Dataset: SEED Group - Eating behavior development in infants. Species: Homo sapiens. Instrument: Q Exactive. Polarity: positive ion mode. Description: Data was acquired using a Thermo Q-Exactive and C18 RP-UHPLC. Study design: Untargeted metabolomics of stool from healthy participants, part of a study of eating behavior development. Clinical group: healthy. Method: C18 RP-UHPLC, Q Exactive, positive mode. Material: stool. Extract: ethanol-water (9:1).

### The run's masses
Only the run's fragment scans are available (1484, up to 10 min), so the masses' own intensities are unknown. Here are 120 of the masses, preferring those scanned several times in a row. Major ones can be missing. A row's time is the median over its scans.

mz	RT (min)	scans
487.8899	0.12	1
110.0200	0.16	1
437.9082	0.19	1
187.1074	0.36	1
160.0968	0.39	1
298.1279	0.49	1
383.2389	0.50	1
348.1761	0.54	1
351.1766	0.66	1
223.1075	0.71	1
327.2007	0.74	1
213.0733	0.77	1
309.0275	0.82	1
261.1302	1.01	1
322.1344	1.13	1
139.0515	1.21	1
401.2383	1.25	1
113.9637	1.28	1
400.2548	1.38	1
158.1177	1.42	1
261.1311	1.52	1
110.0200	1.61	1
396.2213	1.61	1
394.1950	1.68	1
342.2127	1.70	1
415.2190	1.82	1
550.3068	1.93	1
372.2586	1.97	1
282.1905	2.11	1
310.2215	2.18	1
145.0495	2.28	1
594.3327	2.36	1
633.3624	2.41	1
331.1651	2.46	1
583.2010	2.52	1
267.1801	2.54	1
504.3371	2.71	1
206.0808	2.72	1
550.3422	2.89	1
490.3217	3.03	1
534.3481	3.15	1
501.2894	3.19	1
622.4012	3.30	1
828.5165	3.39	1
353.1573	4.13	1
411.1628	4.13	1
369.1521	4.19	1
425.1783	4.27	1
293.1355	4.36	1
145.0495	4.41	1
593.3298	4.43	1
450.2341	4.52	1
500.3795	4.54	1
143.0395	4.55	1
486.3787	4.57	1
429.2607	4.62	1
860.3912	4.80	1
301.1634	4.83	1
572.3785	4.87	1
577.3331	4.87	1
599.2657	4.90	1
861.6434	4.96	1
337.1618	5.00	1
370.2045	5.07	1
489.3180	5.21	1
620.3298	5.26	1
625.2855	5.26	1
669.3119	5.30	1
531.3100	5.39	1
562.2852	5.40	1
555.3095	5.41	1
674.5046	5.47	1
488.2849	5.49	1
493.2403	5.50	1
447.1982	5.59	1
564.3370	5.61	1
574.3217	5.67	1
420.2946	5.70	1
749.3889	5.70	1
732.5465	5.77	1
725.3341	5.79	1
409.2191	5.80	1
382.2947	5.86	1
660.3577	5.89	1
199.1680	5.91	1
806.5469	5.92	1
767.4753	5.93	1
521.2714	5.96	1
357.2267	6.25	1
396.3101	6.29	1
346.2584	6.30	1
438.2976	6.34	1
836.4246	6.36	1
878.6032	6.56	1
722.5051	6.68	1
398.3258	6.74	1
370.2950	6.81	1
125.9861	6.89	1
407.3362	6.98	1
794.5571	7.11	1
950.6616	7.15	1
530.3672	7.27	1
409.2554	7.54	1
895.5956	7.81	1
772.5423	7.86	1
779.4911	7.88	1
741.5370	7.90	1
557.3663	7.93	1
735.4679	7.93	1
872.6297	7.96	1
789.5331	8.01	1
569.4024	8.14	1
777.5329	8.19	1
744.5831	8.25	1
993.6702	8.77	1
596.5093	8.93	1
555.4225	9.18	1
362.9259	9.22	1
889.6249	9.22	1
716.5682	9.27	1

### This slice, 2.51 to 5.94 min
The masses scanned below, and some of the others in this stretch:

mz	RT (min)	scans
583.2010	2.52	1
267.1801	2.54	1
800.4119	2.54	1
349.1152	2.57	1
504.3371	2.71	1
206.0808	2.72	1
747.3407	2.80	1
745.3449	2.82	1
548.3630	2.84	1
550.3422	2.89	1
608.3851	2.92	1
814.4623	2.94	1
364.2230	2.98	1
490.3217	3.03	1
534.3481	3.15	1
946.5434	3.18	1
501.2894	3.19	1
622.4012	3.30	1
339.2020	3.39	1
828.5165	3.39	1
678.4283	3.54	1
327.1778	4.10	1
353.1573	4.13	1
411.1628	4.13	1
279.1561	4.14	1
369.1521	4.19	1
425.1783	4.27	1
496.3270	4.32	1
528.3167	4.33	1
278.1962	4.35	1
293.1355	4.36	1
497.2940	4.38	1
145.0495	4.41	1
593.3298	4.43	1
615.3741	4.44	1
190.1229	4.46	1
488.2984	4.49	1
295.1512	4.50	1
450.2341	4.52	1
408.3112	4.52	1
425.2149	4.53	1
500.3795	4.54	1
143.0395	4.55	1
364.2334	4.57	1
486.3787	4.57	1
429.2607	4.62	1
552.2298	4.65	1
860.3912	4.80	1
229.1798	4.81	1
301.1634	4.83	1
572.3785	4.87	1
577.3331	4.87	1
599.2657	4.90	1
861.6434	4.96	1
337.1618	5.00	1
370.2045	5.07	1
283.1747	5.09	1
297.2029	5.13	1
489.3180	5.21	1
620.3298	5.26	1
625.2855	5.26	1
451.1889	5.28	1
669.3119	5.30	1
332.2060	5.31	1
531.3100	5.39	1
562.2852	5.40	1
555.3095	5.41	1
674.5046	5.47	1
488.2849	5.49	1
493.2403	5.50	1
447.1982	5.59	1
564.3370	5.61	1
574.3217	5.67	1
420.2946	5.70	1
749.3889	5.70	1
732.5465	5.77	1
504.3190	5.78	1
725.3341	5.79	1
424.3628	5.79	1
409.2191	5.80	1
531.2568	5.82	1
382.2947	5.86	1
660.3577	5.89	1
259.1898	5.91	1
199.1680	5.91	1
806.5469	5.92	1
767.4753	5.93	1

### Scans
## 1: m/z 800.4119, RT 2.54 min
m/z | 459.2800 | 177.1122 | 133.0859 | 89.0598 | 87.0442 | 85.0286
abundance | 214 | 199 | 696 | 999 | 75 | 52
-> Fragments with one fitting formula: 89.0598 C4H9O2+, 87.0442 C4H7O2+, 85.0286 C4H5O2+.

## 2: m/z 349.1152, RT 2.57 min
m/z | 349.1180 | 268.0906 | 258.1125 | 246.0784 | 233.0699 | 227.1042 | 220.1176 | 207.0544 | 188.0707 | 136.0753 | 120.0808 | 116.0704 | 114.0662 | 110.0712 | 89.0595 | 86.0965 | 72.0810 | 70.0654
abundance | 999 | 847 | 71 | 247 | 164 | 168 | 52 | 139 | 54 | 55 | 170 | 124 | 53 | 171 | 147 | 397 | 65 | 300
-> Fragments with one fitting formula: 120.0808 C8H10N+, 116.0704 C5H10NO2+, 114.0662 C4H8N3O+, 110.0712 C5H8N3+, 89.0595 C4H9O2+, 86.0965 C5H12N+, 72.0810 C4H10N+, 70.0654 C4H8N+. Ranked ion formulas (unconfirmed): C18H16F3N2O2+ 0.24.

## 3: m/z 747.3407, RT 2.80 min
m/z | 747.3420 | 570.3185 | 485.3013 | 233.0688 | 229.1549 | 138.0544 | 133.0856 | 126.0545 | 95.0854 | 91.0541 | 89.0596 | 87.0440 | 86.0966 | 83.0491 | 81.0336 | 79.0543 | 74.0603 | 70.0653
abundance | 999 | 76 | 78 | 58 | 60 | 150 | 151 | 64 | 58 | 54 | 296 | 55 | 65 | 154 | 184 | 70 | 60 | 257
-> Fragments with one fitting formula: 95.0854 C7H11+, 91.0541 C7H7+, 89.0596 C4H9O2+, 87.0440 C4H7O2+, 86.0966 C5H12N+, 83.0491 C5H7O+, 81.0336 C5H5O+, 79.0543 C6H7+, 74.0603 C3H8NO+, 70.0653 C4H8N+.

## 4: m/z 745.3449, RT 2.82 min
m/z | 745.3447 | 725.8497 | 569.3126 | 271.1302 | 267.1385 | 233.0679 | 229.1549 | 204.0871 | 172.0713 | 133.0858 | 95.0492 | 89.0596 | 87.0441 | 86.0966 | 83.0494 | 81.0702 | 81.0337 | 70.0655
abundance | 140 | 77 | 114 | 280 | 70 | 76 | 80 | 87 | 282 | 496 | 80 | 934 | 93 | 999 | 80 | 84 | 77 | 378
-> Neutral losses: C6H8O6 to 569.3126. Fragments with one fitting formula: 172.0713 C6H10N3O3+, 95.0492 C6H7O+, 89.0596 C4H9O2+, 87.0441 C4H7O2+, 86.0966 C5H12N+, 83.0494 C5H7O+, 81.0702 C6H9+, 81.0337 C5H5O+, 70.0655 C4H8N+.

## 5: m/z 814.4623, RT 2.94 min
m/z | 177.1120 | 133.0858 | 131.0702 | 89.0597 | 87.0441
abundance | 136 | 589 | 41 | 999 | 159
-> Ion C34H72NO20+, likely [M+NH4]+ of C34H68O20; structure open.
Peaks:
  177.1120: C8H17O4+
  131.0702: C6H11O3+
  89.0597: C4H9O2+
  87.0441: C4H7O2+
Ranked candidates for C34H68O20 [M+NH4]+:
  OCCOCCOCCOCCOCCOCCOCCOCCOCCOCCOCCOCCOCCOCCOC1OC(CO)C(O)C(O)C1O (in silico) (15%)
  not listed (85%)

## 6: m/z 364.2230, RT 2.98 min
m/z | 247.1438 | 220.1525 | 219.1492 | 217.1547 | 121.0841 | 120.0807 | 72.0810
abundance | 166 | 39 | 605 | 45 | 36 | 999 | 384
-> Tentatively Val-Phe-Val, CC(C)C(N)C(=O)NC(Cc1ccccc1)C(=O)NC(C(=O)O)C(C)C or a related isomer (C19H29N3O4, [M+H]+). Likely class: Polypeptides.
Peaks:
  247.1438: C14H19N2O2+ loss of C5H11NO2
  219.1492: C13H19N2O+ loss of C6H11NO3
  217.1547: C10H21N2O3+ loss of C9H9NO
  120.0807: C8H10N+
  72.0810: C4H10N+

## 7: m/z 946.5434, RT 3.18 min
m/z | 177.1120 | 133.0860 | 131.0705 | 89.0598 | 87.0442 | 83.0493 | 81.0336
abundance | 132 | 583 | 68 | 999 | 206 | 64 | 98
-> Fragments with one fitting formula: 131.0705 C6H11O3+, 89.0598 C4H9O2+, 87.0442 C4H7O2+, 83.0493 C5H7O+, 81.0336 C5H5O+.

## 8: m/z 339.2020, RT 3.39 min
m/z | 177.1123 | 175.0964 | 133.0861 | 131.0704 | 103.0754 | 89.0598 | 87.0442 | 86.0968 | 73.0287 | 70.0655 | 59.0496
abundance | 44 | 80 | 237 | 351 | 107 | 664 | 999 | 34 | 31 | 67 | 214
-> Ion C15H31O8+, likely [M+H]+ of C15H30O8; structure open.
Peaks:
  177.1123: C8H17O4+ loss of C7H14O4
  175.0964: C8H15O4+ loss of C7H16O4
  131.0704: C6H11O3+
  103.0754: C5H11O2+
  89.0598: C4H9O2+
  87.0442: C4H7O2+
  59.0496: C3H7O+
Ranked candidates for C15H30O8 [M+H]+:
  COCCOCCOCCOCCOCCOCCC(=O)OC (32%)
  not listed (68%)

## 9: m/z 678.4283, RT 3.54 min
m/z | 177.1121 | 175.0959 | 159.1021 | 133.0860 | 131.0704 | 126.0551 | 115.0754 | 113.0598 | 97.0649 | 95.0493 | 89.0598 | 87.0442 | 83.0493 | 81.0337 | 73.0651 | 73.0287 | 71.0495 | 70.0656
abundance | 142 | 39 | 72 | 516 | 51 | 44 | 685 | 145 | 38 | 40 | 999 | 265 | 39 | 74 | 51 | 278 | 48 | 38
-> Ion C30H64NO15+, likely [M+NH4]+ of C30H60O15; structure open.
Peaks:
  177.1121: C8H17O4+
  159.1021: C8H15O3+
  131.0704: C6H11O3+
  115.0754: C6H11O2+
  113.0598: C6H9O2+
  95.0493: C6H7O+
  89.0598: C4H9O2+
  87.0442: C4H7O2+
  81.0337: C5H5O+
  73.0651: C4H9O+
  73.0287: C3H5O2+
  71.0495: C4H7O+
Ranked candidates for C30H60O15 [M+NH4]+:
  CCCC(=O)OCCOCCOCCOCCOCCOCCOCCOCCOCCOCCOCCOCCOCCO (in silico) (14%)
  C=COCCOCCOCCOCCOCCOCCOCCOCCOCCOCCOCCOCCOCCOCCO (11%)
  CC(C)C(=O)OCCOCCOCCOCCOCCOCCOCCOCCOCCOCCOCCOCCOCCO (in silico) (4%)
  not listed (71%)

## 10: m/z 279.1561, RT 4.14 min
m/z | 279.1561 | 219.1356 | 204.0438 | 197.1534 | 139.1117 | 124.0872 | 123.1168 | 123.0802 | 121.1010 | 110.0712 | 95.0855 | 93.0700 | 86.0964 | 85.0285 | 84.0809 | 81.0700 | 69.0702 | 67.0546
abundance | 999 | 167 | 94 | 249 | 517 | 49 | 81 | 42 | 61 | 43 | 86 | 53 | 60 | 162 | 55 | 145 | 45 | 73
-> Neutral losses: C2H4O2 to 219.1356. Fragments with one fitting formula: 139.1117 C9H15O+, 123.1168 C9H15+, 123.0802 C8H11O+, 121.1010 C9H13+, 110.0712 C5H8N3+, 95.0855 C7H11+, 93.0700 C7H9+, 86.0964 C5H12N+, 85.0285 C4H5O2+, 84.0809 C5H10N+, 81.0700 C6H9+, 69.0702 C5H9+, 67.0546 C5H7+.

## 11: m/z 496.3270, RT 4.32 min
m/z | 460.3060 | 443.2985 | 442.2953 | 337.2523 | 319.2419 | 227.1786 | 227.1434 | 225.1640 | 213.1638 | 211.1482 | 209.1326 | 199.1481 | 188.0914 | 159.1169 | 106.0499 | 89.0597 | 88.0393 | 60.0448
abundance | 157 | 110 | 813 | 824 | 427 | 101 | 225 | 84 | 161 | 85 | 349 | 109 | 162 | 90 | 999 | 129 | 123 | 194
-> Level 2: Ser-CA | C27H45NO7 | [M+H]+ | CC(CCC(=O)NC(CO)C(=O)O)C1CCC2C3C(O)CC4CC(O)CCC4(C)C3CC(O)C12C. Class: Lipids and lipid-like molecules / Steroids and steroid derivatives.
Peaks:
  460.3060: C27H42NO5+ loss of 2 H2O
  442.2953: C27H40NO4+ loss of 3 H2O
  337.2523: C24H33O+
  319.2419: C24H31+
  227.1786: C17H23+
  227.1434: C16H19O+
  225.1640: C17H21+
  213.1638: C16H21+
  211.1482: C16H19+
  209.1326: C16H17+
  199.1481: C15H19+
  188.0914: C8H14NO4+ from *C(C)CCC(=O)NC(CO)C(=O)O
  159.1169: C12H15+
  106.0499: C3H8NO3+
  88.0393: C3H6NO2+

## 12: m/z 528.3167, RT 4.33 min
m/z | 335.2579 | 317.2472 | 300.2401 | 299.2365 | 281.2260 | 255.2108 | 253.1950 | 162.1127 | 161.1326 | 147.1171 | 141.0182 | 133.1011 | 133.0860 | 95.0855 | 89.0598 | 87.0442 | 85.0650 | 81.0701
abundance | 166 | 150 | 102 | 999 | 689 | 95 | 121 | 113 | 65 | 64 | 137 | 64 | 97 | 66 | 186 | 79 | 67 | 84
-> Ion C27H46NO9+, likely [M+NH4]+ of C27H42O9; structure open. Likely class: Steroids and steroid derivatives.
Peaks:
  335.2579: C21H35O3+ loss of C6H11NO6
  317.2472: C21H33O2+
  299.2365: C21H31O+
  281.2260: C21H29+
  255.2108: C19H27+
  253.1950: C19H25+
  162.1127: C7H16NO3+
  161.1326: C12H17+
  147.1171: C11H15+
  141.0182: C6H5O4+
  95.0855: C7H11+
  89.0598: C4H9O2+
  87.0442: C4H7O2+
  85.0650: C5H9O+
  81.0701: C6H9+

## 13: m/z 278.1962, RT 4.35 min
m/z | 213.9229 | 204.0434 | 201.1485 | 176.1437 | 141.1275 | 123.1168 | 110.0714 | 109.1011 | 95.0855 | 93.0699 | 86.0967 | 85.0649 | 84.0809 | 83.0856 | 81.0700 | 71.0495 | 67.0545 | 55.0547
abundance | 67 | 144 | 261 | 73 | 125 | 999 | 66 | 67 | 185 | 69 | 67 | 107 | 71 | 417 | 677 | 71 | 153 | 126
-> Ion C13H28NO5+, likely [M+NH4]+ of C13H24O5; structure open.
Peaks:
  201.1485: C11H21O3+ loss of C2H7NO2
  176.1437: C12H18N+
  141.1275: C9H17O+ loss of C4H11NO4
  123.1168: C9H15+
  109.1011: C8H13+
  95.0855: C7H11+
  93.0699: C7H9+
  85.0649: C5H9O+ loss of C8H19NO4
  83.0856: C6H11+ loss of C7H17NO5
  81.0700: C6H9+
  71.0495: C4H7O+
  67.0545: C5H7+
  55.0547: C4H7+

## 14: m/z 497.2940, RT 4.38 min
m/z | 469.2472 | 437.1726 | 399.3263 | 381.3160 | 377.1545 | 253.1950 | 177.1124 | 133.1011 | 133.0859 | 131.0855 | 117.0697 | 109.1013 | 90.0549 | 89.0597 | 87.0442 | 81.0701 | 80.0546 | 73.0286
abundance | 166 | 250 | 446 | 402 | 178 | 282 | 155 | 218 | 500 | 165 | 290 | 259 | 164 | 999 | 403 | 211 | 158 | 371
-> Tentative composition C27H45O6S+. Likely class: Steroids and steroid derivatives. This scan alone may not settle the call.
Peaks:
  399.3263: C27H43O2+ loss of H2O4S
  253.1950: C19H25+
  131.0855: C10H11+
  117.0697: C9H9+
  109.1013: C8H13+
  87.0442: C4H7O2+
  81.0701: C6H9+
  73.0286: C3H5O2+

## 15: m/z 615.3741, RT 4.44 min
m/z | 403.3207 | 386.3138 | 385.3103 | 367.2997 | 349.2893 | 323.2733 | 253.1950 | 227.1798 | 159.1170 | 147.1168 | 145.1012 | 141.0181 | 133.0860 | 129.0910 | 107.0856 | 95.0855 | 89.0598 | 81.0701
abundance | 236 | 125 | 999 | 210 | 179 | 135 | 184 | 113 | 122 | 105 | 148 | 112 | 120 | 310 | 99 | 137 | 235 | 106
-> Ion C32H55O11+, likely [M+H]+ of C32H54O11; structure open. Likely class: Steroids and steroid derivatives.
Peaks:
  403.3207: C26H43O3+
  385.3103: C26H41O2+
  323.2733: C24H35+
  253.1950: C19H25+
  227.1798: C17H23+
  159.1170: C12H15+
  147.1168: C11H15+
  145.1012: C11H13+
  141.0181: C6H5O4+
  129.0910: C7H13O2+
  107.0856: C8H11+
  95.0855: C7H11+
  89.0598: C4H9O2+
  81.0701: C6H9+

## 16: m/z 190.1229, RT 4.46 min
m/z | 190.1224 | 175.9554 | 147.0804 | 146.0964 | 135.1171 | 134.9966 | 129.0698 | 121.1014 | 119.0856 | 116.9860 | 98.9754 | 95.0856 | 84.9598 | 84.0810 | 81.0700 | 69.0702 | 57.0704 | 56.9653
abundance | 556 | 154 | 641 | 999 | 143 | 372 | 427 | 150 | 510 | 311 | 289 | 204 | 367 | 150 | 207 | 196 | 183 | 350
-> The ion is C12H16NO+.
Peaks:
  190.1224: C12H16NO+ (precursor)
  147.0804: C10H11O+ loss of C2H5N
  146.0964: C10H12N+ loss of C2H4O
  135.1171: C10H15+ loss of C2HNO
  129.0698: C10H9+ loss of C2H7NO
  121.1014: C9H13+ loss of C3H3NO
  119.0856: C9H11+ loss of C3H5NO
  95.0856: C7H11+ loss of C5H5NO
  84.0810: C5H10N+ loss of C7H6O
  81.0700: C6H9+ loss of C6H7NO
  69.0702: C5H9+ loss of C7H7NO
  57.0704: C4H9+ loss of C8H7NO

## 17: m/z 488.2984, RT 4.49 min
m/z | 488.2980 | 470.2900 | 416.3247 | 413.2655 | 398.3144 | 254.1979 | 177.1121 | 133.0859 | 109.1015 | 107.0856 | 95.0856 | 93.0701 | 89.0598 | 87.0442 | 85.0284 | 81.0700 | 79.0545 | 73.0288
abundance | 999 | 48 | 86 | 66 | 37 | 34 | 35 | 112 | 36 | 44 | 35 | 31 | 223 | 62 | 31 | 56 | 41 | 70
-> Ion C26H43NNaO6+, likely [M+Na]+ of C26H43NO6; structure open. Likely class: Steroids and steroid derivatives.
Peaks:
  488.2980: C26H43NNaO6+ (precursor)
  413.2655: C24H38NaO4+ loss of C2H5NO2
  398.3144: C25H43NaO2+•
  109.1015: C8H13+
  107.0856: C8H11+
  95.0856: C7H11+
  93.0701: C7H9+
  87.0442: C4H7O2+
  85.0284: C4H5O2+
  81.0700: C6H9+
  79.0545: C6H7+
  73.0288: C3H5O2+

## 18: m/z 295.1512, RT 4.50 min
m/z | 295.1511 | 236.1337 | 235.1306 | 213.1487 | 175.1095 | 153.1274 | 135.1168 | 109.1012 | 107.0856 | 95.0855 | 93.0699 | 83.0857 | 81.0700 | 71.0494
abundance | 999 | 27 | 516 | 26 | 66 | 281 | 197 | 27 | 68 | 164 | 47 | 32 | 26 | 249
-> The ion is C14H24NaO5+. This ion alone may not settle the call.
Peaks:
  295.1511: C14H24NaO5+ (precursor)
  235.1306: C12H20NaO3+ loss of C2H4O2
  213.1487: C12H21O3+ loss of C2H3NaO2
  175.1095: C10H16NaO+ loss of C4H8O4
  153.1274: C10H17O+ loss of C4H7NaO4
  135.1168: C10H15+ loss of C4H9NaO5
  109.1012: C8H13+ loss of C6H11NaO5
  107.0856: C8H11+ loss of C6H13NaO5
  95.0855: C7H11+
  93.0699: C7H9+
  83.0857: C6H11+
  81.0700: C6H9+
  71.0494: C4H7O+

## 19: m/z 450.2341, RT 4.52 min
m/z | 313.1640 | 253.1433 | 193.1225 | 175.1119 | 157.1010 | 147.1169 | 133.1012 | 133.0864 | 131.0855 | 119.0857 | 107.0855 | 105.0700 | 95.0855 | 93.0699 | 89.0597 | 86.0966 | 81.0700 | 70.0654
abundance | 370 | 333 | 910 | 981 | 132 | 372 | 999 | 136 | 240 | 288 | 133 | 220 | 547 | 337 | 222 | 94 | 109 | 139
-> Ion C20H36NO10+, likely [M+NH4]+ of C20H32O10; structure open.
Peaks:
  313.1640: C16H25O6+ loss of C4H11NO4
  253.1433: C14H21O4+ loss of C6H15NO6
  193.1225: C12H17O2+
  175.1119: C12H15O+
  157.1010: C12H13+
  147.1169: C11H15+
  131.0855: C10H11+
  119.0857: C9H11+
  107.0855: C8H11+
  105.0700: C8H9+
  95.0855: C7H11+
  93.0699: C7H9+
  89.0597: C4H9O2+
  81.0700: C6H9+

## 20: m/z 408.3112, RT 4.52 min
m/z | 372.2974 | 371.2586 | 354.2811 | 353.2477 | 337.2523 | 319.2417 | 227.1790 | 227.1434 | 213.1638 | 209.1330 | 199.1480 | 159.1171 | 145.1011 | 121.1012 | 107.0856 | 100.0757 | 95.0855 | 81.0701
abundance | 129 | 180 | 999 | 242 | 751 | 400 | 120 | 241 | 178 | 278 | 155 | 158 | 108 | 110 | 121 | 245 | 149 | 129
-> Ion C24H42NO4+, likely [M+H]+ of C24H41NO4; structure open. Likely class: Steroids and steroid derivatives.
Peaks:
  337.2523: C24H33O+
  319.2417: C24H31+
  213.1638: C16H21+
  209.1330: C16H17+
  199.1480: C15H19+
  159.1171: C12H15+
  145.1011: C11H13+
  121.1012: C9H13+
  107.0856: C8H11+
  100.0757: C5H10NO+
  95.0855: C7H11+
  81.0701: C6H9+
Ranked candidates for C24H41NO4 [M+H]+:
  CC(CCC(N)=O)C1CCC2C3C(O)CC4CC(O)CCC4(C)C3CC(O)C12C (45%)
  CC(CCC(=O)O)C1CCC2C3C(O)CC4CC(N)CCC4(C)C3CC(O)C12C (5%)
  not listed (50%)

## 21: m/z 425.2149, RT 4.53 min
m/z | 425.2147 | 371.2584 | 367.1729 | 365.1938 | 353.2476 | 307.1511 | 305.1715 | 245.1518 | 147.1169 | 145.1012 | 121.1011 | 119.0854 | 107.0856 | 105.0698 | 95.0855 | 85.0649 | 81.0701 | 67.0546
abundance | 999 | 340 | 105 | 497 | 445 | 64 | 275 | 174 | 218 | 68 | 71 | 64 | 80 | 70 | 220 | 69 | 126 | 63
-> Ion C20H34NaO8+, likely [M+Na]+ of C20H34O8; structure open.
Peaks:
  425.2147: C20H34NaO8+ (precursor)
  367.1729: C17H28NaO7+ loss of C3H6O
  365.1938: C18H30NaO6+ loss of C2H4O2
  307.1511: C15H24NaO5+ loss of C5H10O3
  305.1715: C16H26NaO4+ loss of C4H8O4
  245.1518: C14H22NaO2+ loss of C6H12O6
  147.1169: C11H15+
  145.1012: C11H13+
  121.1011: C9H13+
  119.0854: C9H11+
  107.0856: C8H11+
  105.0698: C8H9+
  95.0855: C7H11+
  85.0649: C5H9O+
  81.0701: C6H9+
  67.0546: C5H7+

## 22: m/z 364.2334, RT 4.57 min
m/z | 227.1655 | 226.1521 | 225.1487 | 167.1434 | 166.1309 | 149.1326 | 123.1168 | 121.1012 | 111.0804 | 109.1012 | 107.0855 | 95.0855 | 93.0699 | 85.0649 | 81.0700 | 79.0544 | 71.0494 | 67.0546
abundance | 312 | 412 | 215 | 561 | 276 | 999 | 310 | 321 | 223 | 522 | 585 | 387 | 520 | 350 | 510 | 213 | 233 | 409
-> Ion C17H34NO7+, likely [M+NH4]+ of C17H30O7; structure open.
Peaks:
  167.1434: C11H19O+ loss of C6H15NO6
  149.1326: C11H17+
  123.1168: C9H15+
  121.1012: C9H13+
  111.0804: C7H11O+
  109.1012: C8H13+
  107.0855: C8H11+
  95.0855: C7H11+
  93.0699: C7H9+
  85.0649: C5H9O+
  81.0700: C6H9+
  79.0544: C6H7+
  71.0494: C4H7O+
  67.0546: C5H7+

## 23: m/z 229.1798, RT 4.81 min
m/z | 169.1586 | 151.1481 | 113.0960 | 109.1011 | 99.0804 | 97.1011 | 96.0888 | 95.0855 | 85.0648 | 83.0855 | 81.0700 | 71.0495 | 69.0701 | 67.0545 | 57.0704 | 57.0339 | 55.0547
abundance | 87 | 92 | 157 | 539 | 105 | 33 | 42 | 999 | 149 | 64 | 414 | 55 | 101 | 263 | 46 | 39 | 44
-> Ion C13H25O3+, likely [M+H]+ of C13H24O3; structure open.
Peaks:
  169.1586: C11H21O+ loss of C2H4O2
  151.1481: C11H19+ loss of C2H6O3
  113.0960: C7H13O+ loss of C6H12O2
  109.1011: C8H13+ loss of C5H12O3
  99.0804: C6H11O+ loss of C7H14O2
  95.0855: C7H11+ loss of C6H14O3
  85.0648: C5H9O+ loss of C8H16O2
  83.0855: C6H11+ loss of C7H14O3
  81.0700: C6H9+ loss of C7H16O3
  71.0495: C4H7O+ loss of C9H18O2
  69.0701: C5H9+ loss of C8H16O3
  67.0545: C5H7+ loss of C8H18O3
  57.0704: C4H9+ loss of C9H16O3
  55.0547: C4H7+ loss of C9H18O3

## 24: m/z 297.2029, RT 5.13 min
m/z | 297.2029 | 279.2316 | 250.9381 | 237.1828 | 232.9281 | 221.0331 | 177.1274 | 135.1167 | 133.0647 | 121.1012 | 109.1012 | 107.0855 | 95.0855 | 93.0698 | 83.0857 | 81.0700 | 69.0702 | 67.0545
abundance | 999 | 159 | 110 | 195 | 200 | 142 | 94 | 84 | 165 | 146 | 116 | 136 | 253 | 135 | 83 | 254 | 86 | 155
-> Neutral losses: C2H4O2 to 237.1828. Fragments with one fitting formula: 95.0855 C7H11+, 93.0698 C7H9+, 83.0857 C6H11+, 81.0700 C6H9+, 69.0702 C5H9+, 67.0545 C5H7+.

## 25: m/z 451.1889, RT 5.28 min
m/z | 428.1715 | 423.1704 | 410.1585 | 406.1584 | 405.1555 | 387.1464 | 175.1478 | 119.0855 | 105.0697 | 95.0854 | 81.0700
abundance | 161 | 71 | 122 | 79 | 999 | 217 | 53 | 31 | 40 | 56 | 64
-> Fragments with one fitting formula: 95.0854 C7H11+, 81.0700 C6H9+.

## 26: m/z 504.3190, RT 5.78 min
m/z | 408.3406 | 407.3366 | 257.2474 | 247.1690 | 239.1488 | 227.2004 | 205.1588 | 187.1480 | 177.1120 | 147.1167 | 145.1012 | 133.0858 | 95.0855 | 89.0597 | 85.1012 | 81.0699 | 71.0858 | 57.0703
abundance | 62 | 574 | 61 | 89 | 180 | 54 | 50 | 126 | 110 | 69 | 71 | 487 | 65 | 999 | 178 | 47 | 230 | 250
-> Tentatively C12-alkyl-5-ethoxy-sulfate, CCCCCCCCCCCCOCCOCCOCCOCCOCCOS(=O)(=O)O or a related isomer (C22H46O9S, [M+NH4]+). This scan alone may not settle the call.
Peaks:
  407.3366: C22H47O6+ loss of H3NO3S
  257.2474: C16H33O2+
  247.1690: C16H23O2+
  239.1488: C10H23O6+
  227.2004: C14H27O2+
  205.1588: C14H21O+
  187.1480: C14H19+
  177.1120: C8H17O4+
  147.1167: C11H15+
  145.1012: C11H13+
  95.0855: C7H11+
  89.0597: C4H9O2+
  85.1012: C6H13+
  81.0699: C6H9+
  71.0858: C5H11+
  57.0703: C4H9+

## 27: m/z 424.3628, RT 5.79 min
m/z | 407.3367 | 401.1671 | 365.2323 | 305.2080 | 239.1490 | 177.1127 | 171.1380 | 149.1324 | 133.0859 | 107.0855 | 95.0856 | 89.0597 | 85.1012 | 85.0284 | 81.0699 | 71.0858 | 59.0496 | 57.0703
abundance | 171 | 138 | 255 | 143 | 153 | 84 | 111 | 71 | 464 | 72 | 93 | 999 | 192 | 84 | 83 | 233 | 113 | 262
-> Tentatively Laureth-5, CCCCCCCCCCCCOCCOCCOCCOCCOCCO or a related isomer (C22H46O6, [M+NH4]+). Likely class: Organooxygen compounds.
Peaks:
  407.3367: C22H47O6+ loss of NH3
  239.1490: C10H23O6+ loss of C12H27N
  171.1380: C10H19O2+
  149.1324: C11H17+
  107.0855: C8H11+
  95.0856: C7H11+
  85.1012: C6H13+
  85.0284: C4H5O2+
  81.0699: C6H9+
  71.0858: C5H11+
  59.0496: C3H7O+
  57.0703: C4H9+

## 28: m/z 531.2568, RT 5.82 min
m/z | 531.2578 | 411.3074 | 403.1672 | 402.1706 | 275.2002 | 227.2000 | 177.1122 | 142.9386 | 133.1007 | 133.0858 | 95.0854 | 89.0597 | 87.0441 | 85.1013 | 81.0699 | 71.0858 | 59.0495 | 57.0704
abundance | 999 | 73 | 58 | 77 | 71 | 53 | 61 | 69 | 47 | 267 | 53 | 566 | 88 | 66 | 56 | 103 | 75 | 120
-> Appears at about the same time as scan 26, and the two masses fit one molecule, C22H46O9S, as [M+NH4]+ there and [M+2Na-H]+ here. Without that clue: Fragments with one fitting formula: 95.0854 C7H11+, 89.0597 C4H9O2+, 87.0441 C4H7O2+, 85.1013 C6H13+, 81.0699 C6H9+, 71.0858 C5H11+, 59.0495 C3H7O+, 57.0704 C4H9+.

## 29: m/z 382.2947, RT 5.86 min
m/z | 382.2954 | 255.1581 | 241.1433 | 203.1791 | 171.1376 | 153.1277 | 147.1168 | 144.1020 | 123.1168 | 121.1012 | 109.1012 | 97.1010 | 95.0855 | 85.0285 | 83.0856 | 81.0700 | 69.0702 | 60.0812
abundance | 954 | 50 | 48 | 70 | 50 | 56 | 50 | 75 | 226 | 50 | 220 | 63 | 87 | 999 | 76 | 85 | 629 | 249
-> The ion is C22H40NO4+.
Peaks:
  382.2954: C22H40NO4+ (precursor)
  255.1581: C14H23O4+ loss of C8H17N
  241.1433: C13H21O4+ loss of C9H19N
  203.1791: C15H23+ loss of C7H17NO4
  171.1376: C10H19O2+
  153.1277: C10H17O+
  147.1168: C11H15+
  144.1020: C7H14NO2+
  123.1168: C9H15+
  121.1012: C9H13+
  109.1012: C8H13+
  97.1010: C7H13+
  95.0855: C7H11+
  85.0285: C4H5O2+
  83.0856: C6H11+
  81.0700: C6H9+
  69.0702: C5H9+
  60.0812: C3H10N+

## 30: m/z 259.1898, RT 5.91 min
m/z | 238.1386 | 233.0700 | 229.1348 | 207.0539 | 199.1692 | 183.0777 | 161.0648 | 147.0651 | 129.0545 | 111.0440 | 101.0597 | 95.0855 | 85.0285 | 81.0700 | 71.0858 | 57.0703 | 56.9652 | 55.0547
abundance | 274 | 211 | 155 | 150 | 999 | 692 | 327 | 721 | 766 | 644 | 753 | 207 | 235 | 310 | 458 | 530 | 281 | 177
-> Ion C14H27O4+, likely [M+H]+ of C14H26O4; structure open.
Peaks:
  199.1692: C12H23O2+ loss of C2H4O2
  147.0651: C6H11O4+ loss of C8H16
  129.0545: C6H9O3+ loss of C8H18O
  111.0440: C6H7O2+
  101.0597: C5H9O2+ loss of C9H18O2
  95.0855: C7H11+ loss of C7H16O4
  85.0285: C4H5O2+ loss of C10H22O2
  81.0700: C6H9+ loss of C8H18O4
  71.0858: C5H11+ loss of C9H16O4
  57.0703: C4H9+
  55.0547: C4H7+

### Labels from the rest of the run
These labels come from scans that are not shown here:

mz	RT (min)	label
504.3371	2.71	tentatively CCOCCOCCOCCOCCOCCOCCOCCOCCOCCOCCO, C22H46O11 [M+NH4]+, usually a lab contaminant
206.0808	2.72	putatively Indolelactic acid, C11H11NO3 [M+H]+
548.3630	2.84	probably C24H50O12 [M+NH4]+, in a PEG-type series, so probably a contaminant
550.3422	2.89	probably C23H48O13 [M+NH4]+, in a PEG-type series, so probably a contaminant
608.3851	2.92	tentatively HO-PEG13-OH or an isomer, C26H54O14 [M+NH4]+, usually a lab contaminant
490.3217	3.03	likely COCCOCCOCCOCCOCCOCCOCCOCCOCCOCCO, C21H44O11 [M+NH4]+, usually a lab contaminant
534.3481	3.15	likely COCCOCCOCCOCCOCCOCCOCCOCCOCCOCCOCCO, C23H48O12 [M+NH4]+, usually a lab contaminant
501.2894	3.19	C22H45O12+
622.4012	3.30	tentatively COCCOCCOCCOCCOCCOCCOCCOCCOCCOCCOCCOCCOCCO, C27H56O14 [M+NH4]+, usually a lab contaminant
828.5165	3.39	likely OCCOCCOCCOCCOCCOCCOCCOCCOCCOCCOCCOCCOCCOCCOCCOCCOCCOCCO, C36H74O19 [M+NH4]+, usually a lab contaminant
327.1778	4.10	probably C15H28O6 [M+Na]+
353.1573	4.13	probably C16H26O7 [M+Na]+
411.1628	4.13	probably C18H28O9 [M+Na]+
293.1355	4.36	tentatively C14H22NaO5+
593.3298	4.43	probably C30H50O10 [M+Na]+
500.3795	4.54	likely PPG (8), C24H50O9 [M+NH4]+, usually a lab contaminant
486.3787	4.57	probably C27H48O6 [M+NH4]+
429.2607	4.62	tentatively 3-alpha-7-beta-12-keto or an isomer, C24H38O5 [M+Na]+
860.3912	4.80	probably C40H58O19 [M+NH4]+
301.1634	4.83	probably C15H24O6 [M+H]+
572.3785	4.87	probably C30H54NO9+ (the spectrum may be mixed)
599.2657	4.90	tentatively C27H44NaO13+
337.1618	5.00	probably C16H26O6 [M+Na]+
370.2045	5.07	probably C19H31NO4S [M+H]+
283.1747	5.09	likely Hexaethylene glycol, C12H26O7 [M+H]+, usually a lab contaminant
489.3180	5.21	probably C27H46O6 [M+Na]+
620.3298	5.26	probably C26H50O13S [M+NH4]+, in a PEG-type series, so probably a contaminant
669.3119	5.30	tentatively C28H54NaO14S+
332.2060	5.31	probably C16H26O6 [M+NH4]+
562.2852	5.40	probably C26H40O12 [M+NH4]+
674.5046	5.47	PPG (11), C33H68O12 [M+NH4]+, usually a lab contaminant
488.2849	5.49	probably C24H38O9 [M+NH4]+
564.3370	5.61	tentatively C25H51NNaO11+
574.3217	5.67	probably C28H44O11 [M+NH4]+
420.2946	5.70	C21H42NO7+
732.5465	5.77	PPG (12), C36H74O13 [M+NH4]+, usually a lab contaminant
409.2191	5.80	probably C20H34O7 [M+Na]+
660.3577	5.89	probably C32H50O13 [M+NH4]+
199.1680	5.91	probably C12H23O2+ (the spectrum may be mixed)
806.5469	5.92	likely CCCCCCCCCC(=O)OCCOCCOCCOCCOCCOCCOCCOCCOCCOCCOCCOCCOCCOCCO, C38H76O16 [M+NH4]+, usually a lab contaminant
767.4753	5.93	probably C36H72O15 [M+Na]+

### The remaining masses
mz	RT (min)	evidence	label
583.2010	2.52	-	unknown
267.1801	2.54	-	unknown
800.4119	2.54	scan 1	unknown
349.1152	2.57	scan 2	unknown
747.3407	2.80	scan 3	unknown
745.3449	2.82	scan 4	unknown
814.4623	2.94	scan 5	probably C34H68O20 [M+NH4]+, in a PEG-type series, so probably a contaminant
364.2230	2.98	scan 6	tentatively Val-Phe-Val or an isomer, C19H29N3O4 [M+H]+
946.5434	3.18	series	likely an ethoxylated polymer, in a series with steps of C2H4O
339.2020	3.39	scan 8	probably C15H30O8 [M+H]+
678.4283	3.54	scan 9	probably C30H60O15 [M+NH4]+
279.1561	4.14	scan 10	unknown
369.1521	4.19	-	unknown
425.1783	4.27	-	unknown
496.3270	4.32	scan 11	putatively Ser-CA, C27H45NO7 [M+H]+
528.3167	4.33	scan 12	probably C27H42O9 [M+NH4]+
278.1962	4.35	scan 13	probably C13H24O5 [M+NH4]+
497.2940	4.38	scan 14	tentatively C27H45O6S+
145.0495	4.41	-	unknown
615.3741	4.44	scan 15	probably C32H54O11 [M+H]+
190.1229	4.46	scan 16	C12H16NO+
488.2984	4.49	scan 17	probably C26H43NO6 [M+Na]+
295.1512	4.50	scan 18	probably C14H24NaO5+
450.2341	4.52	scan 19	probably C20H32O10 [M+NH4]+
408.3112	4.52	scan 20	probably C24H41NO4 [M+H]+
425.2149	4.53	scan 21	probably C20H34O8 [M+Na]+
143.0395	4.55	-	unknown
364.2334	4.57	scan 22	probably C17H30O7 [M+NH4]+
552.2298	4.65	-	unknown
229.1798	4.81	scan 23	probably C13H24O3 [M+H]+
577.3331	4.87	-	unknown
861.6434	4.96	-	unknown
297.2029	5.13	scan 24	unknown
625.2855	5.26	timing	probably [M+Na]+ of the molecule that gives 620.3298 (C26H50O13S), in a PEG-type series, so probably a contaminant
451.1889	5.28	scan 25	unknown
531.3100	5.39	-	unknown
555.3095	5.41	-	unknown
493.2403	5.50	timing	probably [M+Na]+ of the molecule that gives 488.2849 (C24H38O9)
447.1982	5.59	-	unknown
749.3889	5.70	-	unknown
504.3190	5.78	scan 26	tentatively C12-alkyl-5-ethoxy-sulfate or an isomer, C22H46O9S [M+NH4]+, usually a lab contaminant
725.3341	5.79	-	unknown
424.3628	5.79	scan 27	tentatively Laureth-5 or an isomer, C22H46O6 [M+NH4]+, usually a lab contaminant
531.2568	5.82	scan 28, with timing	probably [M+2Na-H]+ of the molecule that gives 504.3190 (tentatively C12-alkyl-5-ethoxy-sulfate or an isomer), usually a lab contaminant
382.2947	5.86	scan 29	C22H40NO4+
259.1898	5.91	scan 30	probably C14H26O4 [M+H]+

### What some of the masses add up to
- At 5.26 min, 2 masses probably come from one molecule, C26H50O13S, in a PEG-type series, so probably a contaminant: 620.3298 [M+NH4]+ and 625.2855 [M+Na]+.
- At 5.49 min, 2 masses probably come from one molecule, C24H38O9: 488.2849 [M+NH4]+ and 493.2403 [M+Na]+.
- At 5.78 min, 2 masses probably come from one molecule, tentatively C12-alkyl-5-ethoxy-sulfate or an isomer (C22H46O9S), usually a lab contaminant: 504.3190 [M+NH4]+ and 531.2568 [M+2Na-H]+.